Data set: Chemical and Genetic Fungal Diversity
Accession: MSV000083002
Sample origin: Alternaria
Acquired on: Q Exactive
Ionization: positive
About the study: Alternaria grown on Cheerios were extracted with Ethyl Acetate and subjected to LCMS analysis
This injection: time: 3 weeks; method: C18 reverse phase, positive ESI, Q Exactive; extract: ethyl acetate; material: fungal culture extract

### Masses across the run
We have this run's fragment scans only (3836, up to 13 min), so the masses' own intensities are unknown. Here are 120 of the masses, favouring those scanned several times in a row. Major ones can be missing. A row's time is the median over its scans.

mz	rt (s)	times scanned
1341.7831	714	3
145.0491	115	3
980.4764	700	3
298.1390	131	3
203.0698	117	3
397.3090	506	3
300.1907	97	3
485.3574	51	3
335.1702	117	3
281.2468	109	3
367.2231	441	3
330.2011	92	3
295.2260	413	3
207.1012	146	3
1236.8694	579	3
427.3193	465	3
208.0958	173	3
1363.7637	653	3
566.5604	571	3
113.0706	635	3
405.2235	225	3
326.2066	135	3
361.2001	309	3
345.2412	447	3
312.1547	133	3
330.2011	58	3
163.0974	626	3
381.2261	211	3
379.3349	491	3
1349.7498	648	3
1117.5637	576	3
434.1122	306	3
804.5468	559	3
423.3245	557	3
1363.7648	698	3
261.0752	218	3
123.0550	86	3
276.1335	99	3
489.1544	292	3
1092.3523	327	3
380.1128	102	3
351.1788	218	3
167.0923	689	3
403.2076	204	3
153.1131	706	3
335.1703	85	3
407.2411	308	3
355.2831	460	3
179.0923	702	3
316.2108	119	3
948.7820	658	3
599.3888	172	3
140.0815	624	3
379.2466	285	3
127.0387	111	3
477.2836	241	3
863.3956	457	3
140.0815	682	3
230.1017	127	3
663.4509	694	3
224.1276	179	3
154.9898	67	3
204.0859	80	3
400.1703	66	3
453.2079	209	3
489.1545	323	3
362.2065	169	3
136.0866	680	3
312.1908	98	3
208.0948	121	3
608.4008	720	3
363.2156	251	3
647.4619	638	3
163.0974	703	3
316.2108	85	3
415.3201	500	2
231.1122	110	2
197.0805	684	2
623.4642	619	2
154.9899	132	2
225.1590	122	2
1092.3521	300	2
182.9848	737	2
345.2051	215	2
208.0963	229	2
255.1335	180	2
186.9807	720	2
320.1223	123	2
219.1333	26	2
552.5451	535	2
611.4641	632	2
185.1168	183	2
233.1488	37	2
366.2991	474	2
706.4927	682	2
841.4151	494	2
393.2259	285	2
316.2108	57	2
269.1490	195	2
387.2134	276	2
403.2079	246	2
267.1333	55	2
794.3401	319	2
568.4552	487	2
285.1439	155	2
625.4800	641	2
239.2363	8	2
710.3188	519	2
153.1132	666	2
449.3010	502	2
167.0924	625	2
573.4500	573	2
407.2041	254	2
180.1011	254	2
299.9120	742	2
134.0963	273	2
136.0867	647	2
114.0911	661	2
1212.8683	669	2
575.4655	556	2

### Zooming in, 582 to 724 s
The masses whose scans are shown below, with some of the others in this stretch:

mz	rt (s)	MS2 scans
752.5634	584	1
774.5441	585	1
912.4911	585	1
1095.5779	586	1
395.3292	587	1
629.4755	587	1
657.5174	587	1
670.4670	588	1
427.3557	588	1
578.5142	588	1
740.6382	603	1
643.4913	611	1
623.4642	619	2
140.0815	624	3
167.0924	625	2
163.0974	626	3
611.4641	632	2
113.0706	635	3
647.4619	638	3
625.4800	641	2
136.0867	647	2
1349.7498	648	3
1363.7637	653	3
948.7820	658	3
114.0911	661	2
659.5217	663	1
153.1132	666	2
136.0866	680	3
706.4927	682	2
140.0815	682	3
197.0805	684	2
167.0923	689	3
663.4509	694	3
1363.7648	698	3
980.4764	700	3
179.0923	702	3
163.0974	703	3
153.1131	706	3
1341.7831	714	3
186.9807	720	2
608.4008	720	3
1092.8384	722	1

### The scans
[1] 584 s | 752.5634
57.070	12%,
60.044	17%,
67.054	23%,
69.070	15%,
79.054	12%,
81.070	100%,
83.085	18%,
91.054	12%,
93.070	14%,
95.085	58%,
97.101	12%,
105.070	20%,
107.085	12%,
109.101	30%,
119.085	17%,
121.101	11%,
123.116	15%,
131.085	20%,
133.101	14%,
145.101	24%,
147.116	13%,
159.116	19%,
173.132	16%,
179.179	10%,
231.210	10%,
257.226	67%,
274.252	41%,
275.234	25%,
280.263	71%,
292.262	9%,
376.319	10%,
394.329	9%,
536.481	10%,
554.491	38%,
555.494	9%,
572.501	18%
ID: Likely the lipid HexCer 37:4;O3 (C43H77NO9, [M+H]+). Confidence 0.73.
Fragment ions: m/z 572.501 C37H66NO3+; m/z 554.491 C37H64NO2+; m/z 394.329 C24H44NO3+; m/z 376.319 C24H42NO2+; m/z 292.262 C19H34NO+; m/z 280.263 C18H34NO+; m/z 274.252 C19H32N+; m/z 257.226 C19H29+; m/z 231.210 C17H27+; m/z 179.179 C13H23+; m/z 173.132 C13H17+; m/z 159.116 C12H15+; m/z 147.116 C11H15+; m/z 145.101 C11H13+; m/z 133.101 C10H13+; m/z 131.085 C10H11+; m/z 123.116 C9H15+; m/z 121.101 C9H13+; m/z 119.085 C9H11+; m/z 109.101 C8H13+; m/z 107.085 C8H11+; m/z 105.070 C8H9+; m/z 97.101 C7H13+; m/z 95.085 C7H11+; m/z 93.070 C7H9+; m/z 91.054 C7H7+; m/z 83.085 C6H11+; m/z 81.070 C6H9+; m/z 79.054 C6H7+; m/z 69.070 C5H9+; m/z 67.054 C5H7+; m/z 60.044 C2H6NO+; m/z 57.070 C4H9+

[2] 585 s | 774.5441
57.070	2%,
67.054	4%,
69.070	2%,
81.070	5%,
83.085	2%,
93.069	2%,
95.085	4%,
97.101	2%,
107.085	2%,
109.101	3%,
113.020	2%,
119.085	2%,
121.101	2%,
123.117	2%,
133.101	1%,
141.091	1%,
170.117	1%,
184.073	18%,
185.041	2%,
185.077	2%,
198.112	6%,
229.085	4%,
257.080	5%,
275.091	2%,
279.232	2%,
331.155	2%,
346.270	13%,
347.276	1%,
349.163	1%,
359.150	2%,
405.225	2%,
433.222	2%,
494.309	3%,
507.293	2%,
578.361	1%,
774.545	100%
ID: Elutes with scan 1, and the two masses fit one molecule, C43H77NO9, as [M+H]+ there and [M+Na]+ here. Going by this scan only: The ion is best explained as C45H77NO7P+.
Fragment ions: m/z 774.545 precursor; m/z 578.361 C32H53NO6P+; m/z 331.155 C22H21NO2+•; m/z 279.232 C18H31O2+; m/z 257.080 C15H13O4+; m/z 229.085 C14H13O3+; m/z 198.112 C10H16NO3+; m/z 184.073 C5H15NO4P+; m/z 170.117 C9H16NO2+; m/z 141.091 C8H13O2+; m/z 133.101 C10H13+; m/z 123.117 C9H15+; m/z 121.101 C9H13+; m/z 119.085 C9H11+; m/z 109.101 C8H13+; m/z 107.085 C8H11+; m/z 97.101 C7H13+; m/z 95.085 C7H11+; m/z 93.069 C7H9+; m/z 83.085 C6H11+; m/z 81.070 C6H9+; m/z 69.070 C5H9+; m/z 67.054 C5H7+; m/z 57.070 C4H9+

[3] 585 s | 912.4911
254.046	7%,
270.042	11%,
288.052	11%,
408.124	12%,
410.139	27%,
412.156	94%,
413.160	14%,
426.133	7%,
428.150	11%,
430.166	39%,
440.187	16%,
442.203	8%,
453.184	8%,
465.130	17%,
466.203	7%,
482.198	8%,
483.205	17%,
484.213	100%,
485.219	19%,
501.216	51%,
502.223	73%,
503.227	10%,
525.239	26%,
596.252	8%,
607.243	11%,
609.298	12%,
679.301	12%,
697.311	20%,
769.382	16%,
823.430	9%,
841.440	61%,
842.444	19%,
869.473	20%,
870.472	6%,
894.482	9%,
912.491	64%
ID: Unassigned.

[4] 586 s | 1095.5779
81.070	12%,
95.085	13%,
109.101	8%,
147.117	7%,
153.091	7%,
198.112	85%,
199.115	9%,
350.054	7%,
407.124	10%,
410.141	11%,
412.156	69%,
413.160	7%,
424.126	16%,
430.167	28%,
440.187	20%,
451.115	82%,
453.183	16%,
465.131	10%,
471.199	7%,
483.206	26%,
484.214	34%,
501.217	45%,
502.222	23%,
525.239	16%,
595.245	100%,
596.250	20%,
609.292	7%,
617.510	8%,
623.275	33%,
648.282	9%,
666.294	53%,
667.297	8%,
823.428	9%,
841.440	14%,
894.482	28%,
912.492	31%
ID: Small ions: 147.117 C11H15+, 109.101 C8H13+, 95.085 C7H11+, 81.070 C6H9+.

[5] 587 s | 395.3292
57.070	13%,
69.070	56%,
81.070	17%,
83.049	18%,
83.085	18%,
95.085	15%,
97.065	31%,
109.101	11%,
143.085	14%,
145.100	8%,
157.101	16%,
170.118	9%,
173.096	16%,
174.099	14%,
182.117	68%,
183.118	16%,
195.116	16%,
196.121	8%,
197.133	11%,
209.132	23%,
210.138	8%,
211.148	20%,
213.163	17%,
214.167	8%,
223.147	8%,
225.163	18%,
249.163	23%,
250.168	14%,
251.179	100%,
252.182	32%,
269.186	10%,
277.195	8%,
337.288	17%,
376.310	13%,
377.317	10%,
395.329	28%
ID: Ion formula probably C28H43O+. Confidence 0.88. Class: Steroids and steroid derivatives. A better scan would help confirm this.
Ranked candidates for C28H42O [M+H]+: CC(C)C(C)C=CC(C)C1CCC2C3C=CC4=CC(=O)CCC4(C)C3CCC12C: 0.26; CC(C)C(C)C=CC(C)C1CCC2C1CCC1C3(C)CCC(=O)C=C3C=CC21C: 0.08; something else: 0.66
Fragment ions: m/z 395.329 precursor; m/z 376.310 C28H40+•; m/z 337.288 C25H37+ (loss of C3H6O); m/z 251.179 C19H23+; m/z 225.163 C17H21+; m/z 223.147 C17H19+; m/z 213.163 C16H21+; m/z 211.148 C16H19+; m/z 209.132 C16H17+; m/z 197.133 C15H17+; m/z 195.116 C15H15+; m/z 173.096 C12H13O+; m/z 157.101 C12H13+; m/z 145.100 C11H13+; m/z 143.085 C11H11+; m/z 109.101 C8H13+; m/z 97.065 C6H9O+; m/z 95.085 C7H11+; m/z 83.085 C6H11+; m/z 83.049 C5H7O+; m/z 81.070 C6H9+; m/z 69.070 C5H9+; m/z 57.070 C4H9+

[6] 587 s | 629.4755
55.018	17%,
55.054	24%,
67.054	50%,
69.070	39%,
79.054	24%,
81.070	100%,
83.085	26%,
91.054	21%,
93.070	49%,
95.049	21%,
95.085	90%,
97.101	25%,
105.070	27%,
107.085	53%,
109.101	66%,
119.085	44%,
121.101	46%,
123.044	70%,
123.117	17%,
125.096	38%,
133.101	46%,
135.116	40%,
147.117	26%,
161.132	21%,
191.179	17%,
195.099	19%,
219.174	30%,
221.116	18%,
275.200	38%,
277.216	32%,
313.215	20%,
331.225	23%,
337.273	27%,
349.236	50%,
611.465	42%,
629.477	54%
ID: The ion is C39H65O6+. A better scan would help confirm this. Confidence 0.95.
Fragment ions: m/z 629.477 precursor; m/z 611.465 C39H63O5+ (loss of H2O); m/z 349.236 C21H33O4+; m/z 337.273 C21H37O3+; m/z 331.225 C21H31O3+; m/z 313.215 C21H29O2+; m/z 277.216 C18H29O2+; m/z 275.200 C18H27O2+; m/z 221.116 C13H17O3+; m/z 219.174 C15H23O+; m/z 191.179 C14H23+; m/z 161.132 C12H17+; m/z 147.117 C11H15+; m/z 135.116 C10H15+; m/z 133.101 C10H13+; m/z 125.096 C8H13O+; m/z 123.117 C9H15+; m/z 123.044 C7H7O2+; m/z 121.101 C9H13+; m/z 119.085 C9H11+; m/z 109.101 C8H13+; m/z 107.085 C8H11+; m/z 105.070 C8H9+; m/z 97.101 C7H13+; m/z 95.085 C7H11+; m/z 95.049 C6H7O+; m/z 93.070 C7H9+; m/z 91.054 C7H7+; m/z 83.085 C6H11+; m/z 81.070 C6H9+; m/z 79.054 C6H7+; m/z 69.070 C5H9+; m/z 67.054 C5H7+; m/z 55.054 C4H7+; m/z 55.018 C3H3O+

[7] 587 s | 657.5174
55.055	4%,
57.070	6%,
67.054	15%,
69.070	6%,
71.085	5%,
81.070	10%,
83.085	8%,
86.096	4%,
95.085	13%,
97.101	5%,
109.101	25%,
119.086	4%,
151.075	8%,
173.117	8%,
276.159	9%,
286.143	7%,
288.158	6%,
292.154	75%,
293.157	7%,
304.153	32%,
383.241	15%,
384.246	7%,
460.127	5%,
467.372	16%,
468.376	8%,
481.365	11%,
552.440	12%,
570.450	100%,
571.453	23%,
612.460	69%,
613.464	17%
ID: Precursor loses C2H7N to 612.460. Small ions: 173.117 C9H17O3+, 109.101 C8H13+, 97.101 C7H13+, 95.085 C7H11+, 83.085 C6H11+, 81.070 C6H9+, 71.085 C5H11+, 69.070 C5H9+, 67.054 C5H7+, 57.070 C4H9+. Tentative formulas, best first: C40H69N2O5+, score 0.43.

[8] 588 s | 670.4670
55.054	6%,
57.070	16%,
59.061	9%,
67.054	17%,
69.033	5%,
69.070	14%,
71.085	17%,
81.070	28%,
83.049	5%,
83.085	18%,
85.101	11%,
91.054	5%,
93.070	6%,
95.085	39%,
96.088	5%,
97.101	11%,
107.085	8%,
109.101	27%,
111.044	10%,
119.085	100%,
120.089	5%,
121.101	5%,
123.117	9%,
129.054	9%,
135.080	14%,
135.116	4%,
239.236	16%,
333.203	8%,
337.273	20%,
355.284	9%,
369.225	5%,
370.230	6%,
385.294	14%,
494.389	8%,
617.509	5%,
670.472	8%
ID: C40H64NO7+; most likely C40H60O7 as [M+NH4]+. No structure assigned. A better scan would help confirm this. Confidence 0.72.
Fragment ions: m/z 670.472 precursor; m/z 385.294 C22H41O5+; m/z 369.225 C20H33O6+; m/z 355.284 C21H39O4+; m/z 337.273 C21H37O3+; m/z 239.236 C16H31O+; m/z 135.116 C10H15+; m/z 135.080 C9H11O+; m/z 129.054 C6H9O3+; m/z 123.117 C9H15+; m/z 121.101 C9H13+; m/z 119.085 C9H11+; m/z 111.044 C6H7O2+; m/z 109.101 C8H13+; m/z 107.085 C8H11+; m/z 97.101 C7H13+; m/z 95.085 C7H11+; m/z 93.070 C7H9+; m/z 91.054 C7H7+; m/z 85.101 C6H13+; m/z 83.085 C6H11+; m/z 83.049 C5H7O+; m/z 81.070 C6H9+; m/z 71.085 C5H11+; m/z 69.070 C5H9+; m/z 69.033 C4H5O+; m/z 67.054 C5H7+; m/z 57.070 C4H9+; m/z 55.054 C4H7+

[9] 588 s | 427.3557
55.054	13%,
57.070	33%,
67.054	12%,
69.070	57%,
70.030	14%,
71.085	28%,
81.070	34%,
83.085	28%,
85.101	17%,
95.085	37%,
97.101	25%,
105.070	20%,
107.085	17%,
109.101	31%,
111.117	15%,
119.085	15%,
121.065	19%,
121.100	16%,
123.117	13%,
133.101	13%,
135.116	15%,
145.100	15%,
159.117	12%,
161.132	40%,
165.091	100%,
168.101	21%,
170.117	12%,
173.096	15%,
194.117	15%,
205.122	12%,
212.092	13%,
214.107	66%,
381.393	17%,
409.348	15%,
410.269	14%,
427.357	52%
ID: C29H47O2+; most likely C29H46O2 as [M+H]+. No structure assigned. Confidence 0.79. Class: Steroids and steroid derivatives.
Ranked candidates for C29H46O2 [M+H]+: Stigmast-4-ene-3,6-dione, CCC(CCC(C)C1CCC2C3CC(=O)C4=CC(=O)CCC4(C)C3CCC12C)C(C)C: 0.32; CCC(CCC(C)C1CCC2(C)C1CCC1C2CC(=O)C2=CC(=O)CCC21C)C(C)C: 0.07; CC(C)C(C)CCC(C)C1CCC2(C)C3CC(=O)C4CC(=O)CCC45CC35CCC12C (in silico): 0.05; Stigmast-5-ene-3,7-dione, CCC(CCC(C)C1CCC2C3C(=O)C=C4CC(=O)CCC4(C)C3CCC12C)C(C)C: 0.03; something else: 0.53
Fragment ions: m/z 427.357 precursor; m/z 205.122 C13H17O2+; m/z 173.096 C12H13O+; m/z 165.091 C10H13O2+; m/z 161.132 C12H17+; m/z 159.117 C12H15+; m/z 145.100 C11H13+; m/z 135.116 C10H15+; m/z 133.101 C10H13+; m/z 123.117 C9H15+; m/z 121.100 C9H13+; m/z 121.065 C8H9O+; m/z 119.085 C9H11+; m/z 111.117 C8H15+; m/z 109.101 C8H13+; m/z 107.085 C8H11+; m/z 105.070 C8H9+; m/z 97.101 C7H13+; m/z 95.085 C7H11+; m/z 85.101 C6H13+; m/z 83.085 C6H11+; m/z 81.070 C6H9+; m/z 71.085 C5H11+; m/z 69.070 C5H9+; m/z 67.054 C5H7+; m/z 57.070 C4H9+; m/z 55.054 C4H7+

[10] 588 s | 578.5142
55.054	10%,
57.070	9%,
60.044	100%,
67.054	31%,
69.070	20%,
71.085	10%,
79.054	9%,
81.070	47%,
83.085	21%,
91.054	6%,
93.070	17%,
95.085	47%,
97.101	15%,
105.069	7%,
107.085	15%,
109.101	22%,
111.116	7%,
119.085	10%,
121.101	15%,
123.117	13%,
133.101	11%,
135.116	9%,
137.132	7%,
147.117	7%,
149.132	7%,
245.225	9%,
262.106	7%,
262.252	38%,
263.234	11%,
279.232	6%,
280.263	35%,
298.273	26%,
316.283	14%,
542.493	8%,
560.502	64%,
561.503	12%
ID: C36H68NO4+; most likely C36H67NO4 as [M+H]+. No structure assigned. Confidence 0.78.
Fragment ions: m/z 560.502 C36H66NO3+ (loss of H2O); m/z 542.493 C36H64NO2+ (loss of 2 H2O); m/z 316.283 C18H38NO3+; m/z 298.273 C18H36NO2+; m/z 280.263 C18H34NO+; m/z 279.232 C18H31O2+; m/z 262.252 C18H32N+; m/z 245.225 C18H29+; m/z 149.132 C11H17+; m/z 147.117 C11H15+; m/z 137.132 C10H17+; m/z 135.116 C10H15+; m/z 133.101 C10H13+; m/z 123.117 C9H15+; m/z 121.101 C9H13+; m/z 119.085 C9H11+; m/z 111.116 C8H15+; m/z 109.101 C8H13+; m/z 107.085 C8H11+; m/z 105.069 C8H9+; m/z 97.101 C7H13+; m/z 95.085 C7H11+; m/z 93.070 C7H9+; m/z 91.054 C7H7+; m/z 83.085 C6H11+; m/z 81.070 C6H9+; m/z 79.054 C6H7+; m/z 71.085 C5H11+; m/z 69.070 C5H9+; m/z 67.054 C5H7+; m/z 60.044 C2H6NO+; m/z 57.070 C4H9+; m/z 55.054 C4H7+

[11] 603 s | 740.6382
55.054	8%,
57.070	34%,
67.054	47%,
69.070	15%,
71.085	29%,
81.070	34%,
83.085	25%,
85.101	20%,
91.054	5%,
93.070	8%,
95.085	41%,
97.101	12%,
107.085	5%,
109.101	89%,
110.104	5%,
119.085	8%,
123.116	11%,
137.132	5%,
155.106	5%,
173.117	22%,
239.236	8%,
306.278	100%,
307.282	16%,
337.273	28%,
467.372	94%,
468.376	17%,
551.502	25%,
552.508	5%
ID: The ion is C44H86NO7+. Confidence 0.97. Class: Glycerolipids.
Fragment ions: m/z 551.502 C35H67O4+; m/z 467.372 C28H51O5+; m/z 337.273 C21H37O3+; m/z 306.278 C20H36NO+; m/z 239.236 C16H31O+; m/z 173.117 C9H17O3+; m/z 155.106 C9H15O2+; m/z 137.132 C10H17+; m/z 123.116 C9H15+; m/z 119.085 C9H11+; m/z 109.101 C8H13+; m/z 107.085 C8H11+; m/z 97.101 C7H13+; m/z 95.085 C7H11+; m/z 93.070 C7H9+; m/z 91.054 C7H7+; m/z 85.101 C6H13+; m/z 83.085 C6H11+; m/z 81.070 C6H9+; m/z 71.085 C5H11+; m/z 69.070 C5H9+; m/z 67.054 C5H7+; m/z 57.070 C4H9+; m/z 55.054 C4H7+

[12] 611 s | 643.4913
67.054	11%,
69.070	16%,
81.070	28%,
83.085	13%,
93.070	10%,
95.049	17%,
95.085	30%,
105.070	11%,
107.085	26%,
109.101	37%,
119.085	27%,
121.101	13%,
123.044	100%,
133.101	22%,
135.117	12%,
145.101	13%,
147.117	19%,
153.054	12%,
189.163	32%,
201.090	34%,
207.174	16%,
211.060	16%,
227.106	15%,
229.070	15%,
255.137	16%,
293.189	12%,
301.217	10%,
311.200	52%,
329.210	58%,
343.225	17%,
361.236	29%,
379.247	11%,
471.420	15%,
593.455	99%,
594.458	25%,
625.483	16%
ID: C40H67O6+; most likely C40H66O6 as [M+H]+. No structure assigned. Confidence 0.87.
Fragment ions: m/z 625.483 C40H65O5+ (loss of H2O); m/z 593.455 C39H61O4+; m/z 471.420 C32H55O2+; m/z 379.247 C22H35O5+; m/z 361.236 C22H33O4+; m/z 343.225 C22H31O3+; m/z 329.210 C21H29O3+; m/z 311.200 C21H27O2+; m/z 293.189 C21H25O+; m/z 255.137 C17H19O2+; m/z 229.070 C10H13O6+; m/z 227.106 C15H15O2+; m/z 211.060 C10H11O5+; m/z 207.174 C14H23O+; m/z 201.090 C13H13O2+; m/z 189.163 C14H21+; m/z 153.054 C8H9O3+; m/z 147.117 C11H15+; m/z 145.101 C11H13+; m/z 135.117 C10H15+; m/z 133.101 C10H13+; m/z 123.044 C7H7O2+; m/z 121.101 C9H13+; m/z 119.085 C9H11+; m/z 109.101 C8H13+; m/z 107.085 C8H11+; m/z 105.070 C8H9+; m/z 95.085 C7H11+; m/z 95.049 C6H7O+; m/z 93.070 C7H9+; m/z 83.085 C6H11+; m/z 81.070 C6H9+; m/z 69.070 C5H9+; m/z 67.054 C5H7+

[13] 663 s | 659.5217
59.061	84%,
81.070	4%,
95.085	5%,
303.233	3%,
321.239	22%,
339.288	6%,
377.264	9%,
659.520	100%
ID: Ion formula probably C39H72NaO6+.

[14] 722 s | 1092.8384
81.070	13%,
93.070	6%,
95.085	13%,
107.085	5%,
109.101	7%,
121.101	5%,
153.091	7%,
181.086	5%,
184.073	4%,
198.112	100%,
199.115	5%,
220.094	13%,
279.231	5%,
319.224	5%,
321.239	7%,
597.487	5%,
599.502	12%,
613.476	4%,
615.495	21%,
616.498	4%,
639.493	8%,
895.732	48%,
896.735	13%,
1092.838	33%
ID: Small ions: 153.091 C9H13O2+, 109.101 C8H13+, 95.085 C7H11+, 93.070 C7H9+, 81.070 C6H9+.

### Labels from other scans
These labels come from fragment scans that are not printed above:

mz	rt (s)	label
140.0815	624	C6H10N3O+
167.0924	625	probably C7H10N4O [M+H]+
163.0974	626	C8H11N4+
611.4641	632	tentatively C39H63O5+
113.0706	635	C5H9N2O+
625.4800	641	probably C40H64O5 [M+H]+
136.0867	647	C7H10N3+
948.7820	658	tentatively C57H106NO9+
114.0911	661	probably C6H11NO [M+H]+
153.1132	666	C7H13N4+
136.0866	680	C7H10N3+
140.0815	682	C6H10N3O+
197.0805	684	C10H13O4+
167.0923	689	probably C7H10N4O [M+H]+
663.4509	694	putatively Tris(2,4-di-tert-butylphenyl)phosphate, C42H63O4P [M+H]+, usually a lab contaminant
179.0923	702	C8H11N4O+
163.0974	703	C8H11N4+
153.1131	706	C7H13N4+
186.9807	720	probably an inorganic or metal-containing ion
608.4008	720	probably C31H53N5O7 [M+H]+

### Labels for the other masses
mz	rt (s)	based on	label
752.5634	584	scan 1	likely HexCer 37:4;O3, C43H77NO9 [M+H]+
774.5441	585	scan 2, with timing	C45H77NO7P+, though it may just be [M+Na]+ of the molecule that gives 752.5634 (likely HexCer 37:4;O3)
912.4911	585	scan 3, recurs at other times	unassigned (perhaps background, or a peak's tail)
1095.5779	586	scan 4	unassigned
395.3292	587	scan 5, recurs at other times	tentatively C28H43O+ (perhaps background, or a peak's tail)
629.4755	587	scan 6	probably C39H65O6+
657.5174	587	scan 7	unassigned
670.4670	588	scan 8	probably C40H60O7 [M+NH4]+
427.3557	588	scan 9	probably C29H46O2 [M+H]+
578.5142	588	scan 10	probably C36H67NO4 [M+H]+
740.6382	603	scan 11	C44H86NO7+
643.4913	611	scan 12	probably C40H66O6 [M+H]+
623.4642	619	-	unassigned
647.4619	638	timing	probably [M+Na]+ of the molecule that gives 625.4800 (C40H64O5)
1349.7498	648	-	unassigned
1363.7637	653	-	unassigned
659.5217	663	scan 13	tentatively C39H72NaO6+
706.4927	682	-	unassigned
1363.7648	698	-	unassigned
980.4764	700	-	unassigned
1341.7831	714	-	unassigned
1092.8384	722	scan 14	unassigned

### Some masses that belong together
- At 641 s, 2 masses probably come from one molecule, C40H64O5: 625.4800 [M+H]+ and 647.4619 [M+Na]+.